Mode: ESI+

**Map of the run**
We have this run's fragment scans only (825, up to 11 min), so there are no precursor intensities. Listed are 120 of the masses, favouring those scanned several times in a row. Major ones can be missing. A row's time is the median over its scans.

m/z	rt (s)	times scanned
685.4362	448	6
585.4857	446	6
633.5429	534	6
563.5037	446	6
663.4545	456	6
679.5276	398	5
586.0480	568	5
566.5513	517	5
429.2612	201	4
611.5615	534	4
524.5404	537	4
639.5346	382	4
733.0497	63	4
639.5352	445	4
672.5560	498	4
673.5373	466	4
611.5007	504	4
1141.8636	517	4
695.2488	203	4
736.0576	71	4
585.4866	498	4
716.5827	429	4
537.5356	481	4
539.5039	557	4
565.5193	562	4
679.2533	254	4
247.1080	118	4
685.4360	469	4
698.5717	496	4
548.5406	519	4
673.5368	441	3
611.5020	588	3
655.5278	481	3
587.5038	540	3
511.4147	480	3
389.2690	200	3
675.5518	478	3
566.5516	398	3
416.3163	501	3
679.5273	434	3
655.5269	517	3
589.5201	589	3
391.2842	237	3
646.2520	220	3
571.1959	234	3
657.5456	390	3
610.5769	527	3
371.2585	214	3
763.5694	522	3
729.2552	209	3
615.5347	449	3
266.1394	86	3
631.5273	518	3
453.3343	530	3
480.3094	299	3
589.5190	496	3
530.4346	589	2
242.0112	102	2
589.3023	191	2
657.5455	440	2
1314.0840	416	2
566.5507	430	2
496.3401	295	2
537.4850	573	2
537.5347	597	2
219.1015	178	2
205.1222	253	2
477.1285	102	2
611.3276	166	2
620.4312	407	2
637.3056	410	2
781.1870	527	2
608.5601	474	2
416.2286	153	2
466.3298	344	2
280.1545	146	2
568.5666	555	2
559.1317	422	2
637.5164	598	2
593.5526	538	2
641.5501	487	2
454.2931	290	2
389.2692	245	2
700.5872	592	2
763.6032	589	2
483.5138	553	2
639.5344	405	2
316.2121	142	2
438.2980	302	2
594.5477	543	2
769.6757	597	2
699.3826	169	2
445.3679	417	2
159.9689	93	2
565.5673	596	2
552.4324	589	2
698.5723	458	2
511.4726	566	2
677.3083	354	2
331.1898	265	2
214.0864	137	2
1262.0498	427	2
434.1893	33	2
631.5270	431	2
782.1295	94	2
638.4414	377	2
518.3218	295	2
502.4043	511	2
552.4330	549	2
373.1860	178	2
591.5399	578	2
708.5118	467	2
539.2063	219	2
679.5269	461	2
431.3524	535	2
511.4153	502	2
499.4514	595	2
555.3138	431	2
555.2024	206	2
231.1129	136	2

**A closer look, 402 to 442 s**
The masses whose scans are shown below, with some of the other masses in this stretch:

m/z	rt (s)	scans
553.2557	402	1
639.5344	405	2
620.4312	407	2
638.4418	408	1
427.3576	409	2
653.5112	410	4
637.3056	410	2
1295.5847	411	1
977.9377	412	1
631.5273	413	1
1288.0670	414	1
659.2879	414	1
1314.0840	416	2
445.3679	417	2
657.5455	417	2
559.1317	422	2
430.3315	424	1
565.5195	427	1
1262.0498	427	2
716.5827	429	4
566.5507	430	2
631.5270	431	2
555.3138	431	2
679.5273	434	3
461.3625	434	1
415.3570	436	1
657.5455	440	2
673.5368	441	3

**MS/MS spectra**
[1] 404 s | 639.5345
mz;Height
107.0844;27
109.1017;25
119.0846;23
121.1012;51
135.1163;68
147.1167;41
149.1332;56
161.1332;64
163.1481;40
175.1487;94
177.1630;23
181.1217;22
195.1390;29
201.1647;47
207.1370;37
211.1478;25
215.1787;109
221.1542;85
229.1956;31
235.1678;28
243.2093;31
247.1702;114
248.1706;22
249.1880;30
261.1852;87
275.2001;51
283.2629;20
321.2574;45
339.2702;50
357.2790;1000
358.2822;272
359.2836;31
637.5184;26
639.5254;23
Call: Best ion formula, uncertain: C42H71O4+. Estimated probability 0.90. Likely class: Steroids and steroid derivatives.
Fragment ions: 357.2790 C24H37O2+; 321.2574 C24H33+; 275.2001 C18H27O2+; 261.1852 C17H25O2+; 247.1702 C16H23O2+; 221.1542 C14H21O2+; 215.1787 C16H23+; 201.1647 C15H21+; 175.1487 C13H19+; 161.1332 C12H17+; 149.1332 C11H17+; 147.1167 C11H15+; 135.1163 C10H15+; 121.1012 C9H13+

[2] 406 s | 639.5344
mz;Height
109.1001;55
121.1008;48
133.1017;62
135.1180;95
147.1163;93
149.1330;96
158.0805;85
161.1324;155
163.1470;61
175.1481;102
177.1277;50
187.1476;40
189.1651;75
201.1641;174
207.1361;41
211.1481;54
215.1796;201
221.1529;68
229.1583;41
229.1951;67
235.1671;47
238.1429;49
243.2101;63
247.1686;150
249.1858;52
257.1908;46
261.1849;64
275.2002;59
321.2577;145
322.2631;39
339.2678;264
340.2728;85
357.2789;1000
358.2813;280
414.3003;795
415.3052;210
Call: Best ion formula, uncertain: C42H71O4+. Estimated probability 0.67. Likely class: Steroids and steroid derivatives.
Fragment ions: 357.2789 C24H37O2+; 339.2678 C24H35O+; 321.2577 C24H33+; 275.2002 C18H27O2+; 261.1849 C17H25O2+; 257.1908 C18H25O+; 249.1858 C16H25O2+; 247.1686 C16H23O2+; 243.2101 C18H27+; 229.1951 C17H25+; 229.1583 C16H21O+; 221.1529 C14H21O2+; 215.1796 C16H23+; 211.1481 C16H19+; 201.1641 C15H21+; 187.1476 C14H19+; 177.1277 C12H17O+; 175.1481 C13H19+; 161.1324 C12H17+; 149.1330 C11H17+; 147.1163 C11H15+; 133.1017 C10H13+; 121.1008 C9H13+

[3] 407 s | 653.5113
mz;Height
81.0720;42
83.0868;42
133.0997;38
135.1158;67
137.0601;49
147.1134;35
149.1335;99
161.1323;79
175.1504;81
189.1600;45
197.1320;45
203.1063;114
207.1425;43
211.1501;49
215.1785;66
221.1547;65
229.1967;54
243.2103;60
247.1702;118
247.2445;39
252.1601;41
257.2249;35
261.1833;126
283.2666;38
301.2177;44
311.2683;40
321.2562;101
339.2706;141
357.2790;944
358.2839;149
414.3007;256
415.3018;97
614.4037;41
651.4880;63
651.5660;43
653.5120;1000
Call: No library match. No formula scored well. Fragments with one fitting formula: 161.1323 C12H17+, 137.0601 C8H9O2+.

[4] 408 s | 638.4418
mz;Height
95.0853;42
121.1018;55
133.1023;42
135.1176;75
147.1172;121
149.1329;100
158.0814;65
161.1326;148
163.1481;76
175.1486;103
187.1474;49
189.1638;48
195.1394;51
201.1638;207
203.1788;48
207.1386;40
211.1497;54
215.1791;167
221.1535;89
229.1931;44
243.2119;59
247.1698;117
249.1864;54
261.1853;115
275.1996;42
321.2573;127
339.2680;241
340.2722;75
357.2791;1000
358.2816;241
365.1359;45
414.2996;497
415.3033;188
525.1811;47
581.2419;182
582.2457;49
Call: Likely formula C39H59NO6 ([M+H]+, ion C39H60NO6+). A better scan would help confirm this. Estimated probability 0.71.
Fragment ions: 414.2996 C26H40NO3+; 357.2791 C24H37O2+; 339.2680 C24H35O+; 321.2573 C24H33+; 275.1996 C18H27O2+; 261.1853 C17H25O2+; 247.1698 C16H23O2+; 221.1535 C14H21O2+; 215.1791 C16H23+; 207.1386 C13H19O2+; 203.1788 C15H23+; 201.1638 C15H21+; 189.1638 C14H21+; 187.1474 C14H19+; 175.1486 C13H19+; 163.1481 C12H19+; 161.1326 C12H17+; 158.0814 C7H12NO3+; 149.1329 C11H17+; 147.1172 C11H15+; 135.1176 C10H15+; 121.1018 C9H13+; 95.0853 C7H11+

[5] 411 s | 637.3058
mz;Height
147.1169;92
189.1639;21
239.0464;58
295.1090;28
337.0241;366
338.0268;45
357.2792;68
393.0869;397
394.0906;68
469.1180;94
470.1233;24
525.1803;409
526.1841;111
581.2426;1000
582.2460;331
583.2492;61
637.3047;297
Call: Best ion formula, uncertain: C33H51O8P2+. Estimated probability 0.58.
Fragment ions: 637.3047 C33H51O8P2+ precursor; 581.2426 C29H43O8P2+ (loss of C4H8); 525.1803 C25H35O8P2+; 469.1180 C21H27O8P2+; 393.0869 C15H23O8P2+; 357.2792 C24H37O2+; 337.0241 C11H15O8P2+; 239.0464 C11H12O4P+; 147.1169 C11H15+
Ranked candidates for C33H50O8P2 [M+H]+: CC(C)(C)c1ccc(OP2(=O)OCC3(CO2)COP(=O)(Oc2ccc(C(C)(C)C)cc2C(C)(C)C)OC3)c(C(C)(C)C)c1, p=47%; not listed, p=53%

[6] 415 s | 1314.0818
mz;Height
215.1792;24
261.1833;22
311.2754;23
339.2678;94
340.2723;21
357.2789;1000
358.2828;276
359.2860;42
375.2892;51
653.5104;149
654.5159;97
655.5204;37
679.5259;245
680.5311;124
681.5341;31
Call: [2M+H]+ of C42H72O5; a weak lead is CCCCCCCCC=CCCCCCCCC(=O)OC1CCC2(C)C(CCC3C2CC(O)C2(C)C(C(C)CCC(=O)O)CCC32)C1 or something close to it. Estimated probability 0.67. Likely class: Steroids and steroid derivatives. This ion alone may not settle the call.
Fragment ions: 375.2892 C24H39O3+; 357.2789 C24H37O2+; 339.2678 C24H35O+

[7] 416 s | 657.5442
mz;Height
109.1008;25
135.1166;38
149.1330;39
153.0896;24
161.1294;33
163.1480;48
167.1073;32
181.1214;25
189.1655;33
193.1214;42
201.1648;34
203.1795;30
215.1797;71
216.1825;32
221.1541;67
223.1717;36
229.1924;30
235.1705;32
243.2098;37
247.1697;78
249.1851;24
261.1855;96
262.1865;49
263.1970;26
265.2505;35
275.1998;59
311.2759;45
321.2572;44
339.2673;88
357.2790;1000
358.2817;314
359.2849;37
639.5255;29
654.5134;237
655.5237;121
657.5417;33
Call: Comes out with scan 6, and together they fit one molecule, C42H72O5, as [2M+H]+ there and [M+H]+ here. Likely CCCCCCCCC=CCCCCCCCC(=O)OC1CCC2(C)C(CCC3C2CC(O)C2(C)C(C(C)CCC(=O)O)CCC32)C1 or a close isomer (C42H72O5, [M+H]+). Estimated probability 0.74. Likely class: Steroids and steroid derivatives.
Fragment ions: 657.5417 C42H73O5+ precursor; 357.2790 C24H37O2+; 339.2673 C24H35O+; 321.2572 C24H33+; 275.1998 C18H27O2+; 261.1855 C17H25O2+; 247.1697 C16H23O2+; 221.1541 C14H21O2+; 215.1797 C16H23+; 193.1214 C12H17O2+; 163.1480 C12H19+
Ranked candidates for C42H72O5 [M+H]+: CCCCCCCCC=CCCCCCCCC(=O)OC1CCC2(C)C(CCC3C2CC(O)C2(C)C(C(C)CCC(=O)O)CCC32)C1, p=24%; CCCCCCCCC=CCCCCCCCC(=O)OC1CCC2(C)C(C1)CC(O)C1C2CCC2(C)C(C(C)CCC(=O)O)CCC12 (in silico), p=6%; CCCCCCCCC=CCCCCCCCC(=O)OC1CC2CC(O)CCC2(C)C2CCC3(C)C(C(C)CCC(=O)O)CCC3C12, p=6%; not listed, p=64%

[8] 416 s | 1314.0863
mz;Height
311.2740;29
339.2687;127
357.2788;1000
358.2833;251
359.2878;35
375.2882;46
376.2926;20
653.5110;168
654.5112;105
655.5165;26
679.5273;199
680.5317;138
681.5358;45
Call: Comes out with scan 7, and the two masses fit one molecule, C42H72O5, as [M+H]+ there and [2M+H]+ here. [2M+H]+ of C42H72O5; a weak lead is CCCCCCCCC=CCCCCCCCC(=O)OC1CCC2(C)C(CCC3C2CC(O)C2(C)C(C(C)CCC(=O)O)CCC32)C1 or something close to it. Estimated probability 0.65. Likely class: Steroids and steroid derivatives. This ion alone may not settle the call.
Fragment ions: 375.2882 C24H39O3+; 357.2788 C24H37O2+; 339.2687 C24H35O+

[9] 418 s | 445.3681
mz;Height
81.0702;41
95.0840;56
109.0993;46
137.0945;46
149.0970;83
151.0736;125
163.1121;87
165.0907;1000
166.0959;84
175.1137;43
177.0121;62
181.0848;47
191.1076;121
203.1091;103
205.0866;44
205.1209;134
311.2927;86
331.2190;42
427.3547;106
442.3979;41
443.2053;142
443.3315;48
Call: Likely formula C29H48O3 ([M+H]+, ion C29H49O3+). A better scan would help confirm this. Estimated probability 0.70.
Fragment ions: 205.0866 C12H13O3+; 191.1076 C12H15O2+; 165.0907 C10H13O2+; 163.1121 C11H15O+; 149.0970 C10H13O+; 81.0702 C6H9+

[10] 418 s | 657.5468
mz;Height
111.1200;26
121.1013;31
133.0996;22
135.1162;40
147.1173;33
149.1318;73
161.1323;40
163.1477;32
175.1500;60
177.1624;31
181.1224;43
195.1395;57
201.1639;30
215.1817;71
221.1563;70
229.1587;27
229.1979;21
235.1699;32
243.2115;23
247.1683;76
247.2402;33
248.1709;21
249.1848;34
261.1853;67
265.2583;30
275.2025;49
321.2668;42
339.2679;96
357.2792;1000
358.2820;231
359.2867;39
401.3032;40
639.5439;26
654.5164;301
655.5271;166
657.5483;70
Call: Appears at about the same time as scan 6, and the two masses fit one molecule, C42H72O5, as [2M+H]+ there and [M+H]+ here. Likely CCCCCCCCC=CCCCCCCCC(=O)OC1CCC2(C)C(CCC3C2CC(O)C2(C)C(C(C)CCC(=O)O)CCC32)C1 or a close isomer (C42H72O5, [M+H]+). Estimated probability 0.75. Likely class: Steroids and steroid derivatives.
Fragment ions: 657.5483 C42H73O5+ precursor; 357.2792 C24H37O2+; 339.2679 C24H35O+; 261.1853 C17H25O2+; 247.1683 C16H23O2+; 181.1224 C11H17O2+; 161.1323 C12H17+; 149.1318 C11H17+; 135.1162 C10H15+
Ranked candidates for C42H72O5 [M+H]+: CCCCCCCCC=CCCCCCCCC(=O)OC1CCC2(C)C(CCC3C2CC(O)C2(C)C(C(C)CCC(=O)O)CCC32)C1, p=24%; CCCCCCCCC=CCCCCCCCC(=O)OC1CCC2(C)C(C1)CC(O)C1C2CCC2(C)C(C(C)CCC(=O)O)CCC12 (in silico), p=6%; CCCCCCCCC=CCCCCCCCC(=O)OC1CC2CC(O)CCC2(C)C2CCC3(C)C(C(C)CCC(=O)O)CCC3C12, p=6%; not listed, p=64%

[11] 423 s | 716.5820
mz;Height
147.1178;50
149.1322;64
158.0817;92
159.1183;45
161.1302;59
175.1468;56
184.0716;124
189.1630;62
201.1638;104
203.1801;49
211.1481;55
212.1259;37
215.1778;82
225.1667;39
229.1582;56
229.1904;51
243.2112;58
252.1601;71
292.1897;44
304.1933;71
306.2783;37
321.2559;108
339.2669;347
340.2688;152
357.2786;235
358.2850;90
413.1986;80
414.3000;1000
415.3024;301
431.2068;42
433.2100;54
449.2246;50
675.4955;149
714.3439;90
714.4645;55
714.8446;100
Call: Likely formula C44H77NO6 ([M+H]+, ion C44H78NO6+). Estimated probability 0.89. Likely class: Steroids and steroid derivatives.
Fragment ions: 414.3000 C26H40NO3+; 357.2786 C24H37O2+; 252.1601 C14H22NO3+; 243.2112 C18H27+; 229.1582 C16H21O+; 211.1481 C16H19+; 203.1801 C15H23+; 201.1638 C15H21+; 189.1630 C14H21+; 158.0817 C7H12NO3+; 149.1322 C11H17+; 147.1178 C11H15+
Ranked candidates for C44H77NO6 [M+H]+: CCCCCCCCCCCCCCCCCC(=O)OC1CCC2(C)C(CCC3C2CC(O)C2(C)C(C(C)CCC(=O)NCC(=O)O)CCC32)C1, p=48%; not listed, p=52%

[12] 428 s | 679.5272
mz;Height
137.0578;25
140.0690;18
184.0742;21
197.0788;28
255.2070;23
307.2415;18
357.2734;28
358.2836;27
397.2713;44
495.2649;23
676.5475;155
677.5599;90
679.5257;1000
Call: Best ion formula, uncertain: C42H72NaO5+. This ion alone may not settle the call.

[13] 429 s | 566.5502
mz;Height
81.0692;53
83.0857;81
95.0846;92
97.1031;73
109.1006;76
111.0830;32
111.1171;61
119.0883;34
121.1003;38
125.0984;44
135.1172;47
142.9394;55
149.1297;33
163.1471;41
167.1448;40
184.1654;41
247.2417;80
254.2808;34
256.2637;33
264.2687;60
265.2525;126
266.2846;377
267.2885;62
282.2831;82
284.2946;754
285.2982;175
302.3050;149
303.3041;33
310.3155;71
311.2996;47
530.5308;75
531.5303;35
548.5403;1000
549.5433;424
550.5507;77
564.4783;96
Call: Likely formula C36H71NO3 ([M+H]+, ion C36H72NO3+). Estimated probability 0.97. Likely class: Sphingolipids.
Fragment ions: 548.5403 C36H70NO2+ (loss of H2O); 530.5308 C36H68NO+ (loss of 2 H2O); 302.3050 C18H40NO2+; 284.2946 C18H38NO+; 266.2846 C18H36N+; 265.2525 C18H33O+; 264.2687 C18H34N+; 247.2417 C18H31+; 163.1471 C12H19+; 135.1172 C10H15+; 111.1171 C8H15+; 109.1006 C8H13+; 95.0846 C7H11+; 83.0857 C6H11+; 81.0692 C6H9+

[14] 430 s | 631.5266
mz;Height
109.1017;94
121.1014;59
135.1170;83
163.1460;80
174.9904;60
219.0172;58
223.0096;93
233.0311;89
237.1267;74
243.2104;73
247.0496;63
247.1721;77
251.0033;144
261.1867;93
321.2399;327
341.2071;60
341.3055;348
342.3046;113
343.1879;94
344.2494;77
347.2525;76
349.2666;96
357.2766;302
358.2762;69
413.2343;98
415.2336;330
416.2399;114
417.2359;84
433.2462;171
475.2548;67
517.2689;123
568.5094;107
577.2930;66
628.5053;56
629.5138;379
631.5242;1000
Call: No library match. No formula scored well. Fragments with one fitting formula: 135.1170 C10H15+, 121.1014 C9H13+.

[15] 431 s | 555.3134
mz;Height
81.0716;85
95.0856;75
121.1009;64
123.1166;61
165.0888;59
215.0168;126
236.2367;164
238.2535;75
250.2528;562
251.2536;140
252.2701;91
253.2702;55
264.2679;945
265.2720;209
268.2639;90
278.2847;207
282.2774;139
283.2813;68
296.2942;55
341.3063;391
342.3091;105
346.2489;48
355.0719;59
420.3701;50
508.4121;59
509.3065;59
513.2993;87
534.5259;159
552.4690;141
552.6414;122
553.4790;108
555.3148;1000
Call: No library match. No formula scored well. Fragments with one fitting formula: 123.1166 C9H15+, 121.1009 C9H13+, 95.0856 C7H11+.

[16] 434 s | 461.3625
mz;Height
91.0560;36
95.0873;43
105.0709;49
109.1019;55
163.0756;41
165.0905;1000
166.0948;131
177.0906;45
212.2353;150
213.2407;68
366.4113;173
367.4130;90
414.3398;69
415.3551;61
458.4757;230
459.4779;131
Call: [M+H]+ of C29H48O4; a weak lead is 13'-carboxy-alpha-tocopherol, Cc1c(C)c2c(c(C)c1O)CCC(C)(CCCC(C)CCCC(C)CCCC(C)C(=O)O)O2 or something close to it. Estimated probability 0.57. Likely class: Prenol lipids.
Fragment ions: 177.0906 C11H13O2+; 165.0905 C10H13O2+; 163.0756 C10H11O2+; 109.1019 C8H13+; 105.0709 C8H9+

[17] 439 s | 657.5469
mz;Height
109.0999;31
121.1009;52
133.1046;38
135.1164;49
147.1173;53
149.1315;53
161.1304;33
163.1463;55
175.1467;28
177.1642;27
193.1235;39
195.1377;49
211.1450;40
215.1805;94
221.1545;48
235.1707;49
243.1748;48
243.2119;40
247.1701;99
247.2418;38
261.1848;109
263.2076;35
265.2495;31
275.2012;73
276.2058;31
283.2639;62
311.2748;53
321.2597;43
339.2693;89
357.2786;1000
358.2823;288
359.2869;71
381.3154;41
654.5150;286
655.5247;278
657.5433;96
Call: Likely CCCCCCCCC=CCCCCCCCC(=O)OC1CCC2(C)C(CCC3C2CC(O)C2(C)C(C(C)CCC(=O)O)CCC32)C1 or a close isomer (C42H72O5, [M+H]+). Estimated probability 0.74. Likely class: Steroids and steroid derivatives.
Fragment ions: 657.5433 C42H73O5+ precursor; 381.3154 C27H41O+; 357.2786 C24H37O2+; 283.2639 C18H35O2+; 275.2012 C18H27O2+; 261.1848 C17H25O2+; 247.1701 C16H23O2+; 243.1748 C17H23O+; 221.1545 C14H21O2+; 195.1377 C12H19O2+; 149.1315 C11H17+; 147.1173 C11H15+; 135.1164 C10H15+; 121.1009 C9H13+
Ranked candidates for C42H72O5 [M+H]+: CCCCCCCCC=CCCCCCCCC(=O)OC1CCC2(C)C(CCC3C2CC(O)C2(C)C(C(C)CCC(=O)O)CCC32)C1, p=24%; CCCCCCCCC=CCCCCCCCC(=O)OC1CCC2(C)C(C1)CC(O)C1C2CCC2(C)C(C(C)CCC(=O)O)CCC12 (in silico), p=6%; CCCCCCCCC=CCCCCCCCC(=O)OC1CC2CC(O)CCC2(C)C2CCC3(C)C(C(C)CCC(=O)O)CCC3C12, p=6%; not listed, p=64%

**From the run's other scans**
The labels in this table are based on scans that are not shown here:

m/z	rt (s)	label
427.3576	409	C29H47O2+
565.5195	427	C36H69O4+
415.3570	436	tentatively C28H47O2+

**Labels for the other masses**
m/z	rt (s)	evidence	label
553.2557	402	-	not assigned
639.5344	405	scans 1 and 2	tentatively C42H71O4+
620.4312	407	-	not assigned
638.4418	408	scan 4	probably C39H59NO6 [M+H]+
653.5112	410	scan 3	not assigned
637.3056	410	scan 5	tentatively C33H51O8P2+
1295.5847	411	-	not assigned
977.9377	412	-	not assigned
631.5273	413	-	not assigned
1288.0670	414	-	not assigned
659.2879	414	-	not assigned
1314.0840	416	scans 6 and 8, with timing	probably [2M+H]+ of the molecule that gives 657.5455 (C42H72O5)
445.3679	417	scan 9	probably C29H48O3 [M+H]+
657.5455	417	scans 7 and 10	likely CCCCCCCCC=CCCCCCCCC(=O)OC1CCC2(C)C(CCC3C2CC(O)C2(C)C(C(C)CCC(=O)O)CCC32)C1 or an isomer, C42H72O5 [M+H]+
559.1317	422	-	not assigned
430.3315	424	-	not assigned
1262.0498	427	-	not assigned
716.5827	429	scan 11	probably C44H77NO6 [M+H]+
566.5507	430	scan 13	probably C36H71NO3 [M+H]+
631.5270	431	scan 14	not assigned
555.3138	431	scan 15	not assigned
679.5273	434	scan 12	tentatively C42H72NaO5+
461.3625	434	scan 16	tentatively 13'-carboxy-alpha-tocopherol or an isomer, C29H48O4 [M+H]+
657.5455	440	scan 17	likely CCCCCCCCC=CCCCCCCCC(=O)OC1CCC2(C)C(CCC3C2CC(O)C2(C)C(C(C)CCC(=O)O)CCC32)C1 or an isomer, C42H72O5 [M+H]+
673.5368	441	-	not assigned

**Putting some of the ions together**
- At 417 s, 2 masses probably come from one molecule, likely CCCCCCCCC=CCCCCCCCC(=O)OC1CCC2(C)C(CCC3C2CC(O)C2(C)C(C(C)CCC(=O)O)CCC32)C1 or an isomer (C42H72O5): 657.5455 [M+H]+ and 1314.0840 [2M+H]+.